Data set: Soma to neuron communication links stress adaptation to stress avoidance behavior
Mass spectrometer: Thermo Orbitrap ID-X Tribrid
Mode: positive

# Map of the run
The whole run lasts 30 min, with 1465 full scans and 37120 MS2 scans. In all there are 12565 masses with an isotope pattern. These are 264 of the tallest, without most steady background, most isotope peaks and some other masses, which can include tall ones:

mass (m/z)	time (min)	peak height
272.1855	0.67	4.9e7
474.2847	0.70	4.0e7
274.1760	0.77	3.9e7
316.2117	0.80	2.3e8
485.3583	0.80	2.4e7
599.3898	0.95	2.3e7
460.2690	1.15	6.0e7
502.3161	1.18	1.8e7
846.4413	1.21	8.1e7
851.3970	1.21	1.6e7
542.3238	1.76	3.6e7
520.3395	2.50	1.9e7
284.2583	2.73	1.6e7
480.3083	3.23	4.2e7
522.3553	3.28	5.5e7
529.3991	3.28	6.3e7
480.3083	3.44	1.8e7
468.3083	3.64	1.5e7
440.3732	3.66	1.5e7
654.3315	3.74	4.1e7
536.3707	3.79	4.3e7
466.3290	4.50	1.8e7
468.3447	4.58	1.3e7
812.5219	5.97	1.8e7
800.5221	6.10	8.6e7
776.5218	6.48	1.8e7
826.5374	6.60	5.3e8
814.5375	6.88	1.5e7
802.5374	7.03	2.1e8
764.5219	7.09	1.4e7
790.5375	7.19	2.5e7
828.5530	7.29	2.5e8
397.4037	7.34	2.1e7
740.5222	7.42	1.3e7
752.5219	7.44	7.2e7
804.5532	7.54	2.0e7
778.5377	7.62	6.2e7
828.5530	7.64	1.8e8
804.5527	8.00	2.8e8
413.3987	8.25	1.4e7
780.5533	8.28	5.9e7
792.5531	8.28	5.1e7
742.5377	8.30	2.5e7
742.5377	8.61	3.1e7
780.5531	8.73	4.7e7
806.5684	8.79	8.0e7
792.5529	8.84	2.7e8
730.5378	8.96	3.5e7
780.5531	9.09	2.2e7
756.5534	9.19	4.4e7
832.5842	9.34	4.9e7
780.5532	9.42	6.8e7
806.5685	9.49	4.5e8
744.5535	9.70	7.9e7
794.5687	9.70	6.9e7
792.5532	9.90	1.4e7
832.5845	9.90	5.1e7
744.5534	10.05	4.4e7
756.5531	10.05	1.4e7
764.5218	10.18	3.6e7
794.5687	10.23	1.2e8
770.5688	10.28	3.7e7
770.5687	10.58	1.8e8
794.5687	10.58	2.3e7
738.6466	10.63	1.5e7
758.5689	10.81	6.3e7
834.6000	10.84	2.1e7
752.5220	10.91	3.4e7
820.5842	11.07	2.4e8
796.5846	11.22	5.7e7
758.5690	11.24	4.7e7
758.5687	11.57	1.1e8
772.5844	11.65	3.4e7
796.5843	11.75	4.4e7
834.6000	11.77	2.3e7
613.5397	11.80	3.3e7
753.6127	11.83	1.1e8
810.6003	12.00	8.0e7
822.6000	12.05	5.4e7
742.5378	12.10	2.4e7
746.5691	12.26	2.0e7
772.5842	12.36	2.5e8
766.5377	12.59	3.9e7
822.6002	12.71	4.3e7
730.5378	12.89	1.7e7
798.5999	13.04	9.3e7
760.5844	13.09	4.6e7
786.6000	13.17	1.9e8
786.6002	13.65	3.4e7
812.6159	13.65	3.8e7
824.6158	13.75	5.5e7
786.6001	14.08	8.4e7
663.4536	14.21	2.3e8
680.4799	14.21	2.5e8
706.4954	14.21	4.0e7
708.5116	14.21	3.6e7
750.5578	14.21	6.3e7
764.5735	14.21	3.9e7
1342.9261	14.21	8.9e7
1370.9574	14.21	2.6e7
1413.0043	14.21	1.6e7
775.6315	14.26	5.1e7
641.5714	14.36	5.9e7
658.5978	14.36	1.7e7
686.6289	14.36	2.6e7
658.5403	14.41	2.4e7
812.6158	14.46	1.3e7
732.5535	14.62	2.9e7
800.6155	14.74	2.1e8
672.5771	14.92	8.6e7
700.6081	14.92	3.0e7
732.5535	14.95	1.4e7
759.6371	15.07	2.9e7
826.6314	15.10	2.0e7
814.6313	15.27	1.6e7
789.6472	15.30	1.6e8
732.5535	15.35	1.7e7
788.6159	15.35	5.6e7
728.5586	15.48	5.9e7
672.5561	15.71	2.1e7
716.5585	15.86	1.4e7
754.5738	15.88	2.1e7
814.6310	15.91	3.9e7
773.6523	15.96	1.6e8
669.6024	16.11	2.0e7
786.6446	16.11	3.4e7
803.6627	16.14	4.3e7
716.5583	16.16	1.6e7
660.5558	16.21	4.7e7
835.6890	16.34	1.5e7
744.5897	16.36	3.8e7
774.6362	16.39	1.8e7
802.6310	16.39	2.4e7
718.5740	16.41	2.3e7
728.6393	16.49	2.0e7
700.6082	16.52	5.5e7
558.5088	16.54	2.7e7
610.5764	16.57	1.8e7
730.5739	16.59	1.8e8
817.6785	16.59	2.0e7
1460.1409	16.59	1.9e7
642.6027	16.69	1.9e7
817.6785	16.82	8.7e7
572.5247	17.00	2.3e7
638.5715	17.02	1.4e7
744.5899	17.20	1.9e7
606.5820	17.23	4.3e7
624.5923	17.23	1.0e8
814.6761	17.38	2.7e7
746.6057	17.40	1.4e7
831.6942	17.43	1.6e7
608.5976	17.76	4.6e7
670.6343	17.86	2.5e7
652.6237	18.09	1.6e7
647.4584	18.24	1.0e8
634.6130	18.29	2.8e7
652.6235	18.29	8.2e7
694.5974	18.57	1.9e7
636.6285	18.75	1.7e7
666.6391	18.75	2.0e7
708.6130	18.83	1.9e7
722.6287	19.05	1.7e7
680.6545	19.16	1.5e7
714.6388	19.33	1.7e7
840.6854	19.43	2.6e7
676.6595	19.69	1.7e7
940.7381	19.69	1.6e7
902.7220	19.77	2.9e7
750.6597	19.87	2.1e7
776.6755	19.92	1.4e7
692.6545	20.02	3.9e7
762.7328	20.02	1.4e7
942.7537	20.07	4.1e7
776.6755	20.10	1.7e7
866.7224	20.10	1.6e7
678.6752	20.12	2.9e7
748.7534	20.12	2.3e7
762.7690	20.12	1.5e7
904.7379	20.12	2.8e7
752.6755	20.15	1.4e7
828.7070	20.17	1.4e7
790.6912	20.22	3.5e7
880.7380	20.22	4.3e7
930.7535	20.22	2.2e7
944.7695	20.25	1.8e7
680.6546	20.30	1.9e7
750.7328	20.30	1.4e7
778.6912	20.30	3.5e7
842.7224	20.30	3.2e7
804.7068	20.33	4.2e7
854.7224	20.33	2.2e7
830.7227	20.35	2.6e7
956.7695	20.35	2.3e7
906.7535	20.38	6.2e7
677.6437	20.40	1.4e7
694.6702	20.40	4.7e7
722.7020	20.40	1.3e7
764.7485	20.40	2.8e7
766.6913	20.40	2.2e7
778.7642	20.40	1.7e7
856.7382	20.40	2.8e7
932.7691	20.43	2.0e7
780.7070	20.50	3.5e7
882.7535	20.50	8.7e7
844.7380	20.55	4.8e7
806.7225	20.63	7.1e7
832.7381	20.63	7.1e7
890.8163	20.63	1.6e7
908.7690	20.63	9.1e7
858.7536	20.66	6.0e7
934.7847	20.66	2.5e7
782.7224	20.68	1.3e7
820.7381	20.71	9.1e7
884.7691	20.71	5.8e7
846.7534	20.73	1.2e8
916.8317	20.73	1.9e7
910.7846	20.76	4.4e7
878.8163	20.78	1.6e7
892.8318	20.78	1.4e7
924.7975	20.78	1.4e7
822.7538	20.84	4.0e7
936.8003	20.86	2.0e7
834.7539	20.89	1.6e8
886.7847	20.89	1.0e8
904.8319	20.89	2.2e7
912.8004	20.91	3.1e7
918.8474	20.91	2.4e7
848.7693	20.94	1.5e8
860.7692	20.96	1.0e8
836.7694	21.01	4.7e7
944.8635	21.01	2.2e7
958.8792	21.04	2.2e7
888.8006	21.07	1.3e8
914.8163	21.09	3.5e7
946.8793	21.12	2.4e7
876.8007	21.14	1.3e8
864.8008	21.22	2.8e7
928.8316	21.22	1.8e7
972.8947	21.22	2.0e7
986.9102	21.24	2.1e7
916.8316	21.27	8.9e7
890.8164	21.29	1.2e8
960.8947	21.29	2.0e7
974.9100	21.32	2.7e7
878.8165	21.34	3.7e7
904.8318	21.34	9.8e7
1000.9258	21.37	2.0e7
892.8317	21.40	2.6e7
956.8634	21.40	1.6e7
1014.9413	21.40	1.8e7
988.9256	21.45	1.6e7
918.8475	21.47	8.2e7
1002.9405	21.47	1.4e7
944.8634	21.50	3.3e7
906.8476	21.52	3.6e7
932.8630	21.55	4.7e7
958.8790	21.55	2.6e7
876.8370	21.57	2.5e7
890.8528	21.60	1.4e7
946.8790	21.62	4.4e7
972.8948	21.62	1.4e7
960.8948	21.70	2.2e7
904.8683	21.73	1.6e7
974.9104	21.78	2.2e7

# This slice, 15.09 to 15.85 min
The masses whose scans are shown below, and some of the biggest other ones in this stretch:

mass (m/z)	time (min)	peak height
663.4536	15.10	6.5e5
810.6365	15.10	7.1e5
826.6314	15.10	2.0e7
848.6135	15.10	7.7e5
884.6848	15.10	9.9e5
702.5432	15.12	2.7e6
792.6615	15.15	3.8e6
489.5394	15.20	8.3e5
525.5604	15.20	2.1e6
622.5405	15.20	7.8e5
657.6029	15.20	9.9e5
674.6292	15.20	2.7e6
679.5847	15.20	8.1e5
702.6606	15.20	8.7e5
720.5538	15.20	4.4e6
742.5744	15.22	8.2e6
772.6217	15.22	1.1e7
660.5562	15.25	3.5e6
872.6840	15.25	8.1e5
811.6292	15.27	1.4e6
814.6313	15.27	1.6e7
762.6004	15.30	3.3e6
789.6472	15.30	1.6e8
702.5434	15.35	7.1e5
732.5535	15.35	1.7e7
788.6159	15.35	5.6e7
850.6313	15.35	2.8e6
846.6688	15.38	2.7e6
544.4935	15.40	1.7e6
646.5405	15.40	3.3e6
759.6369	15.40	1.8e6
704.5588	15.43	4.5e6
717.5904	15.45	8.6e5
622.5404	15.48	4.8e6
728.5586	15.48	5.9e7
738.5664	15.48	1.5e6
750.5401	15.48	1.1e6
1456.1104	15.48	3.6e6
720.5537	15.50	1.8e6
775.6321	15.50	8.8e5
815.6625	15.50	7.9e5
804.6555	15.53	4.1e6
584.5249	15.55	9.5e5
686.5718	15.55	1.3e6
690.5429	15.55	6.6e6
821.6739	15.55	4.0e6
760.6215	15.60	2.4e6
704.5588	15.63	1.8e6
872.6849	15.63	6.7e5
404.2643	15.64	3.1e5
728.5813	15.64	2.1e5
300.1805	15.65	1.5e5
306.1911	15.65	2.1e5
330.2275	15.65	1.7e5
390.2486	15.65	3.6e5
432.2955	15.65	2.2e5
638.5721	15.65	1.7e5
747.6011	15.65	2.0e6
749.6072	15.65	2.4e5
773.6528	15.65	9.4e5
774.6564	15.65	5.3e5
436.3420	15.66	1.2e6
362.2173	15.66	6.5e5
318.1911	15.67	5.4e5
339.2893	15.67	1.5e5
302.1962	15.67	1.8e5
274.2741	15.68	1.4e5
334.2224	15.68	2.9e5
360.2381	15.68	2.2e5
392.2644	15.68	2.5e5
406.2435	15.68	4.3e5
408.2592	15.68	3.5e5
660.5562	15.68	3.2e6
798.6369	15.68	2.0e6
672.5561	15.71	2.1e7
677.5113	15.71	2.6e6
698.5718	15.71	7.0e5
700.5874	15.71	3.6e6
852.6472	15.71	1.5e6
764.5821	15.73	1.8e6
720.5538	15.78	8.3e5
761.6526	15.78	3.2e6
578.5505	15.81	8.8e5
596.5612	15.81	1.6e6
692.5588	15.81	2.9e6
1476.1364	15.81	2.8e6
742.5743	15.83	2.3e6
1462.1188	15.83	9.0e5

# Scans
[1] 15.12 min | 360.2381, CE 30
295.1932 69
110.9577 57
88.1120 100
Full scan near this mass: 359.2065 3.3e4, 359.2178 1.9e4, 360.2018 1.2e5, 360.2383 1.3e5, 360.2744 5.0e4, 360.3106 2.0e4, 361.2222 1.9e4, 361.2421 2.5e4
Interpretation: Tentative composition C18H34NO6+. Another ion of the same compound would help confirm this. The spectrum may be mixed.

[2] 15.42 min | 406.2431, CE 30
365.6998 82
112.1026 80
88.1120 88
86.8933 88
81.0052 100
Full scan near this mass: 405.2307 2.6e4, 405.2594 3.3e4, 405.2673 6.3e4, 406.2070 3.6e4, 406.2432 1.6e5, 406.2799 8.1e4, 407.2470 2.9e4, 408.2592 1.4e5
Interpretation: Tentative composition C19H36NO8+. A better scan would help confirm this. Much of the strong signal is not assigned to this ion.

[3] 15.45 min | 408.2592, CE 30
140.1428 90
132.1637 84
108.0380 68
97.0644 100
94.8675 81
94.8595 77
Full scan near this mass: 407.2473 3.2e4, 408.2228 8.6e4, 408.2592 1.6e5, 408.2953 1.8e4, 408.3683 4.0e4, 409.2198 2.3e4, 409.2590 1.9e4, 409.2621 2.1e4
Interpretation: Tentative composition C19H38NO8+. A better scan would help confirm this. Much of the strong signal is not assigned to this ion.

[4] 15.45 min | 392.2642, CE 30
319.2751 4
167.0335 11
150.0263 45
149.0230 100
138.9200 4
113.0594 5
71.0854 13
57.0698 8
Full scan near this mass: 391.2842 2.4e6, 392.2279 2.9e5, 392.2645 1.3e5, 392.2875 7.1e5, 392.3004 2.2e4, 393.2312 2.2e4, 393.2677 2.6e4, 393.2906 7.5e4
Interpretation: Tentative composition C19H38NO7+. Another ion of the same compound would help confirm this. The spectrum may be mixed.
Fragment ions:
  57.0698 C4H9+
  71.0854 C5H11+
  113.0594 C6H9O2+
  149.0230 C8H5O3+
  167.0335 C8H7O4+

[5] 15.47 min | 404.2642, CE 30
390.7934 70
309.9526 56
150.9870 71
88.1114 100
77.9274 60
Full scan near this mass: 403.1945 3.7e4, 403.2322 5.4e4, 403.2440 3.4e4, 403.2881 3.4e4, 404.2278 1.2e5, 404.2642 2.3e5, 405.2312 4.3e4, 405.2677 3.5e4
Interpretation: Tentative composition C20H38NO7+. Another ion of the same compound would help confirm this. Much of the strong signal is not assigned to this ion.

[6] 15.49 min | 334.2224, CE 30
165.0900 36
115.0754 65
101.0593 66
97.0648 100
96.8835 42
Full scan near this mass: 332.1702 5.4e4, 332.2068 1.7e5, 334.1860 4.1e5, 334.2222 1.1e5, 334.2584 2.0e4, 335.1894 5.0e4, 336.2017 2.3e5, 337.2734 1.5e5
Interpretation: Tentative composition C16H32NO6+. The spectrum may be mixed.
Fragment ions:
  97.0648 C6H9O+
  101.0593 C5H9O2+
  115.0754 C6H11O2+
  165.0900 C10H13O2+

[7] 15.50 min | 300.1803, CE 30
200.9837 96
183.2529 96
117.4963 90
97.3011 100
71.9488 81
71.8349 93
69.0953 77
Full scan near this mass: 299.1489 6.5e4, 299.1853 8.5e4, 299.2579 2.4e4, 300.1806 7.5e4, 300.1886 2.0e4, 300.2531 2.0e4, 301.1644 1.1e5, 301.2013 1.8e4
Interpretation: Tentative composition C15H26NO5+. Much of the strong signal is not assigned to this ion.

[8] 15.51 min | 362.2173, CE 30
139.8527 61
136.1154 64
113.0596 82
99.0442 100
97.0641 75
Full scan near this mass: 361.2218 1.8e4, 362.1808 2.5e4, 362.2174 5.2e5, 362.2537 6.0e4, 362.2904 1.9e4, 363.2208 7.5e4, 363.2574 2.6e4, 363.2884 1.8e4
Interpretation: Tentative composition C17H32NO7+.
Structure candidates for C17H28O7 [M+NH4]+, most likely first:
  [6-oxo-6-(2-prop-2-enoyloxyethoxy)hexyl] 6-hydroxyhexanoate, C=CC(=O)OCCOC(=O)CCCCCOC(=O)CCCCCO (0.28)
  other (0.72)
Fragment ions:
  97.0641 C6H9O+
  99.0442 C5H7O2+
  113.0596 C6H9O2+

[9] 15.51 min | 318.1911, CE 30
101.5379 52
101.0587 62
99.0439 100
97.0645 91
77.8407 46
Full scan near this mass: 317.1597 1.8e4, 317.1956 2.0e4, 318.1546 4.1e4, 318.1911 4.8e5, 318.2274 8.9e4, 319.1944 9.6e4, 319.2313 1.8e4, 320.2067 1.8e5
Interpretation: Tentative composition C15H28NO6+.
Fragment ions:
  97.0645 C6H9O+
  99.0439 C5H7O2+
  101.0587 C5H9O2+

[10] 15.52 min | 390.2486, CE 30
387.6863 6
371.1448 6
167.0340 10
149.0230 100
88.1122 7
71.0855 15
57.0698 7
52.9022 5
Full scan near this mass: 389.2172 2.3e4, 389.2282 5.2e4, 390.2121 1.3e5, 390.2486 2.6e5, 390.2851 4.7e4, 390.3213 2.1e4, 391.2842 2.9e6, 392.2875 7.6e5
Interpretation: Tentative composition C19H36NO7+. Another ion of the same compound would help confirm this.
Fragment ions:
  57.0698 C4H9+
  71.0855 C5H11+
  88.1122 C5H14N+
  149.0230 C8H5O3+
  167.0340 C8H7O4+

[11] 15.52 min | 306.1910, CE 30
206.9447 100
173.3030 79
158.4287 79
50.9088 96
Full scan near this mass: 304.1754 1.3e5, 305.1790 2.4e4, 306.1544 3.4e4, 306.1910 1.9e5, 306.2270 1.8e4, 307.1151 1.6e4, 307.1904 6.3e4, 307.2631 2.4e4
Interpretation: Tentative composition C14H28NO6+. Another ion of the same compound would help confirm this. Much of the strong signal is not assigned to this ion.

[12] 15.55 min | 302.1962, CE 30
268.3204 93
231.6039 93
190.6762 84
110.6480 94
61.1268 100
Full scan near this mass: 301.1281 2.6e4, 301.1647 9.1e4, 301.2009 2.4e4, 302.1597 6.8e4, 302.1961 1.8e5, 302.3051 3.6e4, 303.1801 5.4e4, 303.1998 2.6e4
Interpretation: Tentative composition C15H28NO5+. A better scan would help confirm this. Much of the strong signal is not assigned to this ion.

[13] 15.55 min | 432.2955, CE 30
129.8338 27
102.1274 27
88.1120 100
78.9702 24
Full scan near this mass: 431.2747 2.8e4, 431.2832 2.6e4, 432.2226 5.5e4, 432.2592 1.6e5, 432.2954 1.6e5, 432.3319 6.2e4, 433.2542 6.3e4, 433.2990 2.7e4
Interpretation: Tentative composition C22H42NO7+. A better scan would help confirm this. The spectrum may be mixed.
Fragment ions:
  88.1120 C5H14N+
  102.1274 C6H16N+

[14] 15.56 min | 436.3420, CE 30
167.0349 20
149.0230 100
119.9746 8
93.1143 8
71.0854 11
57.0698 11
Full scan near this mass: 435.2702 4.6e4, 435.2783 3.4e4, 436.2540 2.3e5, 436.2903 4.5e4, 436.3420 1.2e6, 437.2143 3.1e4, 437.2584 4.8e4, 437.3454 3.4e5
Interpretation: C26H46NO4+; most likely C26H42O4 as [M+NH4]+. No structure assigned.
Structure candidates for C26H42O4 [M+NH4]+, most likely first:
  Dinonyl phthalate, CCCCCCCCCOC(=O)c1ccccc1C(=O)OCCCCCCCCC (0.11)
  Octyl decyl phthalate, CCCCCCCCCCOC(=O)c1ccccc1C(=O)OCCCCCCCC (0.05)
  1-O-heptyl 2-O-undecyl benzene-1,2-dicarboxylate, CCCCCCCCCCCOC(=O)c1ccccc1C(=O)OCCCCCCC (0.04)
  bis(2-ethylheptyl) benzene-1,2-dicarboxylate, CCCCCC(CC)COC(=O)c1ccccc1C(=O)OCC(CC)CCCCC (0.03)
  other (0.77)
Fragment ions:
  57.0698 C4H9+
  71.0854 C5H11+
  149.0230 C8H5O3+

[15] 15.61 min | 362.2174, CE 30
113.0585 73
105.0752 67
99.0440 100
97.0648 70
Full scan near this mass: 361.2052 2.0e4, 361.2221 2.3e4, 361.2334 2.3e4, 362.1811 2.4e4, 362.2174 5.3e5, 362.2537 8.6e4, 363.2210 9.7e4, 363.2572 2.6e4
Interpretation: Tentative composition C17H32NO7+.
Structure candidates for C17H28O7 [M+NH4]+, most likely first:
  [6-oxo-6-(2-prop-2-enoyloxyethoxy)hexyl] 6-hydroxyhexanoate, C=CC(=O)OCCOC(=O)CCCCCOC(=O)CCCCCO (0.37)
  other (0.63)
Fragment ions:
  97.0648 C6H9O+
  99.0440 C5H7O2+
  113.0585 C6H9O2+

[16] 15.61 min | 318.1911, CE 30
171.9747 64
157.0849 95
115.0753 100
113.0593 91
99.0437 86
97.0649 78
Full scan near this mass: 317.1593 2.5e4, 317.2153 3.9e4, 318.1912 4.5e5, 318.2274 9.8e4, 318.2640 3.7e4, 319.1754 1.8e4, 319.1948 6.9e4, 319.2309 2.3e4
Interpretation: C15H28NO6+; most likely C15H24O6 as [M+NH4]+. No structure assigned.
Fragment ions:
  97.0649 C6H9O+
  99.0437 C5H7O2+
  113.0593 C6H9O2+
  115.0753 C6H11O2+
  157.0849 C8H13O3+

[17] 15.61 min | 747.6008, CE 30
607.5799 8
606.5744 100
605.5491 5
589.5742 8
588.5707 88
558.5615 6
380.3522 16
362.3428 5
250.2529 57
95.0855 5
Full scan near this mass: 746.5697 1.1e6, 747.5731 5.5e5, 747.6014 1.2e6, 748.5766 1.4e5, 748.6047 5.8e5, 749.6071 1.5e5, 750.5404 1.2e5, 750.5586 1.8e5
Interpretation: The ion is C41H84N2O7P+. Class: Organic phosphoric acids and derivatives.
Fragment ions:
  95.0855 C7H11+
  250.2529 C17H32N+
  380.3522 C24H46NO2+
  588.5707 C39H74NO2+
  605.5491 C39H73O4+

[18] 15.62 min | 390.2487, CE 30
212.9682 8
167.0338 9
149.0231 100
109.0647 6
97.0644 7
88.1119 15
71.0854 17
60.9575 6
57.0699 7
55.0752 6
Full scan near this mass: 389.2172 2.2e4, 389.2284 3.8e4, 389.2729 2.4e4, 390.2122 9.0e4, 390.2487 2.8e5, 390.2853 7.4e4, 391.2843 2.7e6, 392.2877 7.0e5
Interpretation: Tentative composition C19H36NO7+. Another ion of the same compound would help confirm this.
Fragment ions:
  57.0699 C4H9+
  71.0854 C5H11+
  88.1119 C5H14N+
  97.0644 C6H9O+
  109.0647 C7H9O+
  149.0231 C8H5O3+
  167.0338 C8H7O4+

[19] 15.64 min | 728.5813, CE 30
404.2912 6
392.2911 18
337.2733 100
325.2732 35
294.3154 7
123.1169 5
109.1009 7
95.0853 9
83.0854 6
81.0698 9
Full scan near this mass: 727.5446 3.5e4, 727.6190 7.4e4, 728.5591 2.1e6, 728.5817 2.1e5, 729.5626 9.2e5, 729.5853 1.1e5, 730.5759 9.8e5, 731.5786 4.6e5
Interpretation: Ranked ion formulas (unconfirmed): C45H78NO6+ 0.76. The first would be C45H74O6 as [M+NH4]+. Under C45H78NO6+: assigned product ions: 337.2733 C21H37O3+, 325.2732 C20H37O3+, 294.3154 C20H40N+, 123.1169 C9H15+, 109.1009 C8H13+, 95.0853 C7H11+, 83.0854 C6H11+, 81.0698 C6H9+. The spectrum may be mixed.

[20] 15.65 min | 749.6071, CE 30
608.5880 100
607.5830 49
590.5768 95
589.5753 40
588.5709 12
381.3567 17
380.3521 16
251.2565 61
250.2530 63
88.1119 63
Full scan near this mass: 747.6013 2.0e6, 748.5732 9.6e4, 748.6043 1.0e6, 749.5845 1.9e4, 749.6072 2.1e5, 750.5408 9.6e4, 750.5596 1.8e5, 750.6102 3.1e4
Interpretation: Tentative composition C41H84N2O7P+. The selected precursor is its M+2 isotope peak.

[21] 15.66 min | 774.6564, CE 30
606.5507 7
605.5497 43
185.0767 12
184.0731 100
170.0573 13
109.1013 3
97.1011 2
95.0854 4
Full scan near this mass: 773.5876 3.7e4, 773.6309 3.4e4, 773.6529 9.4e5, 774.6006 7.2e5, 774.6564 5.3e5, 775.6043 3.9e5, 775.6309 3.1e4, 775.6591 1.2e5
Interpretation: Likely the lipid SM 39:1;O2 (C44H89N2O6P, [M+H]+). The selected precursor is its M+1 isotope peak. The spectrum may be mixed.

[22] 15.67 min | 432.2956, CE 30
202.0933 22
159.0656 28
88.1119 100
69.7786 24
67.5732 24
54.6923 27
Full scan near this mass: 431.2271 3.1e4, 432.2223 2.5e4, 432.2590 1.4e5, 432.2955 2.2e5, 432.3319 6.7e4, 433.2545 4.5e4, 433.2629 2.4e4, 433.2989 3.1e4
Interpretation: Tentative composition C22H42NO7+. A better scan would help confirm this. The spectrum may be mixed.
Fragment ions:
  88.1119 C5H14N+
  159.0656 C7H11O4+

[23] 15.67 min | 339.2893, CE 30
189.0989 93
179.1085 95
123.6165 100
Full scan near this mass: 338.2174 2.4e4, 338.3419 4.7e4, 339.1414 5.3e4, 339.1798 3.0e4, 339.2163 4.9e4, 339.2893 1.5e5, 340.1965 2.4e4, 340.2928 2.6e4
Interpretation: The ion is C21H39O3+. Possibly formed in the source. Much of the strong signal is not assigned to this ion. The spectrum may be mixed.

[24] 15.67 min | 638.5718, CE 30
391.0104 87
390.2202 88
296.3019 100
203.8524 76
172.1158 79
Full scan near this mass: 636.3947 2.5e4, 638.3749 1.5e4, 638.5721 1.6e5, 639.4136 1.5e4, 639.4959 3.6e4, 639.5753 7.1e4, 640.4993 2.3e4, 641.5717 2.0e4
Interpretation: Tentative composition C39H76NO5+. A better scan would help confirm this. Much of the strong signal is not assigned to this ion.

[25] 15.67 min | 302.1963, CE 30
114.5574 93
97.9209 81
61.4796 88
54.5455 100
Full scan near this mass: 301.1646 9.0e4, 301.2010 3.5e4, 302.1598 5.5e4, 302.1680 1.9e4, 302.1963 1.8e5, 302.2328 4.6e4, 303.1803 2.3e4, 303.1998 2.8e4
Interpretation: The ion is C15H28NO5+. A better scan would help confirm this. Much of the strong signal is not assigned to this ion.

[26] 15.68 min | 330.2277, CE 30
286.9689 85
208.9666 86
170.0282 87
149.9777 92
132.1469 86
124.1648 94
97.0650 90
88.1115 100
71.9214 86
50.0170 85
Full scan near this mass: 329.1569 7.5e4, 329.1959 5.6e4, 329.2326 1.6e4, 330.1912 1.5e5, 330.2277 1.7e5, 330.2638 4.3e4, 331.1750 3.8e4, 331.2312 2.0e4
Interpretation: Tentative composition C17H32NO5+. Much of the strong signal is not assigned to this ion. The spectrum may be mixed.

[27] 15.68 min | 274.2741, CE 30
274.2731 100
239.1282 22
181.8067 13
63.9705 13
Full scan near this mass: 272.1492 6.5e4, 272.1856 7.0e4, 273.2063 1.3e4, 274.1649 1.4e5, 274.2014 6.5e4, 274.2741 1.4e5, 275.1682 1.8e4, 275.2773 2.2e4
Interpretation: Tentative composition C16H36NO2+. The spectrum may be mixed.

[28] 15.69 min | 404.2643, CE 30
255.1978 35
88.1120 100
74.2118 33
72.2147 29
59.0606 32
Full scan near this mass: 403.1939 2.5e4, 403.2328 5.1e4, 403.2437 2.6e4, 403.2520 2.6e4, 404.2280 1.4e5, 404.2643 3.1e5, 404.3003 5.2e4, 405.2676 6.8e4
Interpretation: Tentative composition C20H38NO7+. A better scan would help confirm this.
Fragment ions:
  88.1120 C5H14N+
  255.1978 C18H25N+•

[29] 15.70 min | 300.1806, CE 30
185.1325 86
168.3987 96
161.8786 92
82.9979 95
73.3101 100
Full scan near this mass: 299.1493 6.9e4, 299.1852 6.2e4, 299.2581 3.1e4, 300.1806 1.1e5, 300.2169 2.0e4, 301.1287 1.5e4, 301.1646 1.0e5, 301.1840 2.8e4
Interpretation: Tentative composition C15H26NO5+. Much of the strong signal is not assigned to this ion.

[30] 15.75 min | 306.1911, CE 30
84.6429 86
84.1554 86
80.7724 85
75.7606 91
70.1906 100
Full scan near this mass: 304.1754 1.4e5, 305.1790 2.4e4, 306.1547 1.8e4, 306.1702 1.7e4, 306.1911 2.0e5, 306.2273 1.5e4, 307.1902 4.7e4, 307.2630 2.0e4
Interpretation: Tentative composition C14H28NO6+. Another ion of the same compound would help confirm this. Much of the strong signal is not assigned to this ion.

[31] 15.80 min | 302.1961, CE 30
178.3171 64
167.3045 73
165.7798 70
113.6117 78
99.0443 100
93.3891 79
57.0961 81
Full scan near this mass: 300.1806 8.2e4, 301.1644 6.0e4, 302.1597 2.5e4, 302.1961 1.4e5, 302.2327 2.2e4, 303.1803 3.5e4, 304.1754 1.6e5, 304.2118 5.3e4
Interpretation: The ion is C15H28NO5+. A better scan would help confirm this. Much of the strong signal is not assigned to this ion.

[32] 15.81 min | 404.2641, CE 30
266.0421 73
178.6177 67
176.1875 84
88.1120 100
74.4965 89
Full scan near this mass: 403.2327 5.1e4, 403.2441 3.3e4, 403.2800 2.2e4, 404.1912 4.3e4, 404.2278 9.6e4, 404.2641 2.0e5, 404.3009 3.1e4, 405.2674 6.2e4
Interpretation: Tentative composition C20H38NO7+. A better scan would help confirm this. Much of the strong signal is not assigned to this ion.

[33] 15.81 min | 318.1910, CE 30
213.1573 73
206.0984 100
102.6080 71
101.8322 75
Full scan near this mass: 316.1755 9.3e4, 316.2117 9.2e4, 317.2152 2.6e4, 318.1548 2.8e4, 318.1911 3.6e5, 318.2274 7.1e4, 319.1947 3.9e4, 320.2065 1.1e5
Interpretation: Tentative composition C15H28NO6+. A better scan would help confirm this. Much of the strong signal is not assigned to this ion.

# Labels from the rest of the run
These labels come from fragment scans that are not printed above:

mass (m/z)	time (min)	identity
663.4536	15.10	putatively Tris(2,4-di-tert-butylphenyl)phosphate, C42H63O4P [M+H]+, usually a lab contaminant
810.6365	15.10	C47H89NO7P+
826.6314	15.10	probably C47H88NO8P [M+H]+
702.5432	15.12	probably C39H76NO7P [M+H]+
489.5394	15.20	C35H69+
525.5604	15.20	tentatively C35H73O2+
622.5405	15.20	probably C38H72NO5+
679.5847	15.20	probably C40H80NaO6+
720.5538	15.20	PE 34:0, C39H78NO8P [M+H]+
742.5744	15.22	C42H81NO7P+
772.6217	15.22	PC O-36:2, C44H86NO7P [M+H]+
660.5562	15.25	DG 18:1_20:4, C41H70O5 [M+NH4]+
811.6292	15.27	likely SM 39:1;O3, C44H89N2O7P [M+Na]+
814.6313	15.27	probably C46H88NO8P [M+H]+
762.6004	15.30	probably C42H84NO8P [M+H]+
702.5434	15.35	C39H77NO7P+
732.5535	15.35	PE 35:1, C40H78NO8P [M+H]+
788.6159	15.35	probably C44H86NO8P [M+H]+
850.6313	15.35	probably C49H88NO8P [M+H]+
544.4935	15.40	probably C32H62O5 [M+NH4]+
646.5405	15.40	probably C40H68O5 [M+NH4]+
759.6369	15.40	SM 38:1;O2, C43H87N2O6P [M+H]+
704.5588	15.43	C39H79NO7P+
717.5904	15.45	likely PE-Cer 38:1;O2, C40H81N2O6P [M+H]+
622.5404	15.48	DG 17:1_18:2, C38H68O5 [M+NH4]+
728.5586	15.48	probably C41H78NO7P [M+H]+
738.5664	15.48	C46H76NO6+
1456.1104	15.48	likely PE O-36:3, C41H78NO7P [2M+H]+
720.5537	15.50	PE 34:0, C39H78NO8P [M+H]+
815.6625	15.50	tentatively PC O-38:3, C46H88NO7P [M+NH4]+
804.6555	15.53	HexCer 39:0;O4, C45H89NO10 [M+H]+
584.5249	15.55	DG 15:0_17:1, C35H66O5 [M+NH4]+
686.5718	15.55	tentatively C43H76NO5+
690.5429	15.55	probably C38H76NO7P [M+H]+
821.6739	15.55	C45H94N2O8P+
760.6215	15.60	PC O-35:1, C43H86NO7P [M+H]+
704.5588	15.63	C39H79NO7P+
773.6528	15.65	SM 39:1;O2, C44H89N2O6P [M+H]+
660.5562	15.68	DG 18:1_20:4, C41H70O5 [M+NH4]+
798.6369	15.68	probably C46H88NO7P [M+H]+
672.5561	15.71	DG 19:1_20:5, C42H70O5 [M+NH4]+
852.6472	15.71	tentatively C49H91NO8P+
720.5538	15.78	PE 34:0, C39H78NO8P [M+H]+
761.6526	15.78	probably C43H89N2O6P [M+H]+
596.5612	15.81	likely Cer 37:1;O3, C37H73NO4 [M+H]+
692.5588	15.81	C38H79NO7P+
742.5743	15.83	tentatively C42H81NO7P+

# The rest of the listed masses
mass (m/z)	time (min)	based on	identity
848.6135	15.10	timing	probably [M+Na]+ of the molecule that gives 826.6314 (C47H88NO8P)
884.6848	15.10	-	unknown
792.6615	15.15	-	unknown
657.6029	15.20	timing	probably [M+H]+ of the molecule that gives 679.5847 (C40H80O6)
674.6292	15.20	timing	probably [M+NH4]+ of the molecule that gives 679.5847 (C40H80O6)
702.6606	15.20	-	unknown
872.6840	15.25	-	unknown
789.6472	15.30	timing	probably [M+H]+ of the molecule that gives 811.6292 (likely SM 39:1;O3)
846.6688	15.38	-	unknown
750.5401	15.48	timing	probably [M+Na]+ of the molecule that gives 728.5586 (C41H78NO7P)
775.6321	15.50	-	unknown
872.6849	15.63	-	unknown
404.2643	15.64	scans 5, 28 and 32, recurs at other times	tentatively C20H38NO7+ (the spectrum may be mixed) (perhaps background, or a peak's tail)
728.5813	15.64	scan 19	unknown
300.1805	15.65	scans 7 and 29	tentatively C15H26NO5+ (the spectrum may be mixed)
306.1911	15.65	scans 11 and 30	tentatively C14H28NO6+ (the spectrum may be mixed)
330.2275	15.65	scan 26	tentatively C17H32NO5+ (the spectrum may be mixed)
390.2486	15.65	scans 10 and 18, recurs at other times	tentatively C19H36NO7+ (perhaps background, or a peak's tail)
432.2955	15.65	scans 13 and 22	tentatively C22H42NO7+ (the spectrum may be mixed)
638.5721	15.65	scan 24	tentatively C39H76NO5+ (the spectrum may be mixed)
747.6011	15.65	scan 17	C41H84N2O7P+
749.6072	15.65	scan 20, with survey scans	probably an isotope peak of 747.6011
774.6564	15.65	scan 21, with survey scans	probably an isotope peak of 773.6528
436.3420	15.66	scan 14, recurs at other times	probably C26H42O4 [M+NH4]+ (perhaps background, or a peak's tail)
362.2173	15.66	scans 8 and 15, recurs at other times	tentatively C17H32NO7+ (perhaps background, or a peak's tail)
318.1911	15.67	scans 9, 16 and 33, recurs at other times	probably C15H24O6 [M+NH4]+ (perhaps background, or a peak's tail)
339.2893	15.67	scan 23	probably C21H39O3+ (the spectrum may be mixed)
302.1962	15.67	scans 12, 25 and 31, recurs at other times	tentatively C15H28NO5+ (the spectrum may be mixed) (perhaps background, or a peak's tail)
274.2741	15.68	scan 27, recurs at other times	tentatively C16H36NO2+ (the spectrum may be mixed) (perhaps background, or a peak's tail)
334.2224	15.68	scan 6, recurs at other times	tentatively C16H32NO6+ (the spectrum may be mixed) (perhaps background, or a peak's tail)
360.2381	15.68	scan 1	tentatively C18H34NO6+ (the spectrum may be mixed)
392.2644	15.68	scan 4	tentatively C19H38NO7+ (the spectrum may be mixed)
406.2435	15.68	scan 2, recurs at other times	tentatively C19H36NO8+ (the spectrum may be mixed) (perhaps background, or a peak's tail)
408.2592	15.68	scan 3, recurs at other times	tentatively C19H38NO8+ (the spectrum may be mixed) (perhaps background, or a peak's tail)
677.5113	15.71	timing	probably [M+Na]+ of the molecule that gives 672.5561 (DG 19:1_20:5)
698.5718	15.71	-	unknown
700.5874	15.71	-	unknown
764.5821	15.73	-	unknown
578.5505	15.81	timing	probably [M+H-H2O]+ of the molecule that gives 596.5612 (likely Cer 37:1;O3)
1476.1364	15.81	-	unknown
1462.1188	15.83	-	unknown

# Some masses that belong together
- At 15.10 min, 2 masses probably come from one molecule, C47H88NO8P: 826.6314 [M+H]+ and 848.6135 [M+Na]+.
- At 15.20 min, 3 masses probably come from one molecule, C40H80O6: 679.5847 [M+Na]+, 657.6029 [M+H]+ and 674.6292 [M+NH4]+.
- At 15.27 min, 2 masses probably come from one molecule, likely SM 39:1;O3 (C44H89N2O7P): 811.6292 [M+Na]+ and 789.6472 [M+H]+.
- At 15.48 min, 2 masses probably come from one molecule, C41H78NO7P: 728.5586 [M+H]+ and 750.5401 [M+Na]+.
- At 15.71 min, 2 masses probably come from one molecule, DG 19:1_20:5 (C42H70O5): 672.5561 [M+NH4]+ and 677.5113 [M+Na]+.
- At 15.81 min, 2 masses probably come from one molecule, likely Cer 37:1;O3 (C37H73NO4): 596.5612 [M+H]+ and 578.5505 [M+H-H2O]+.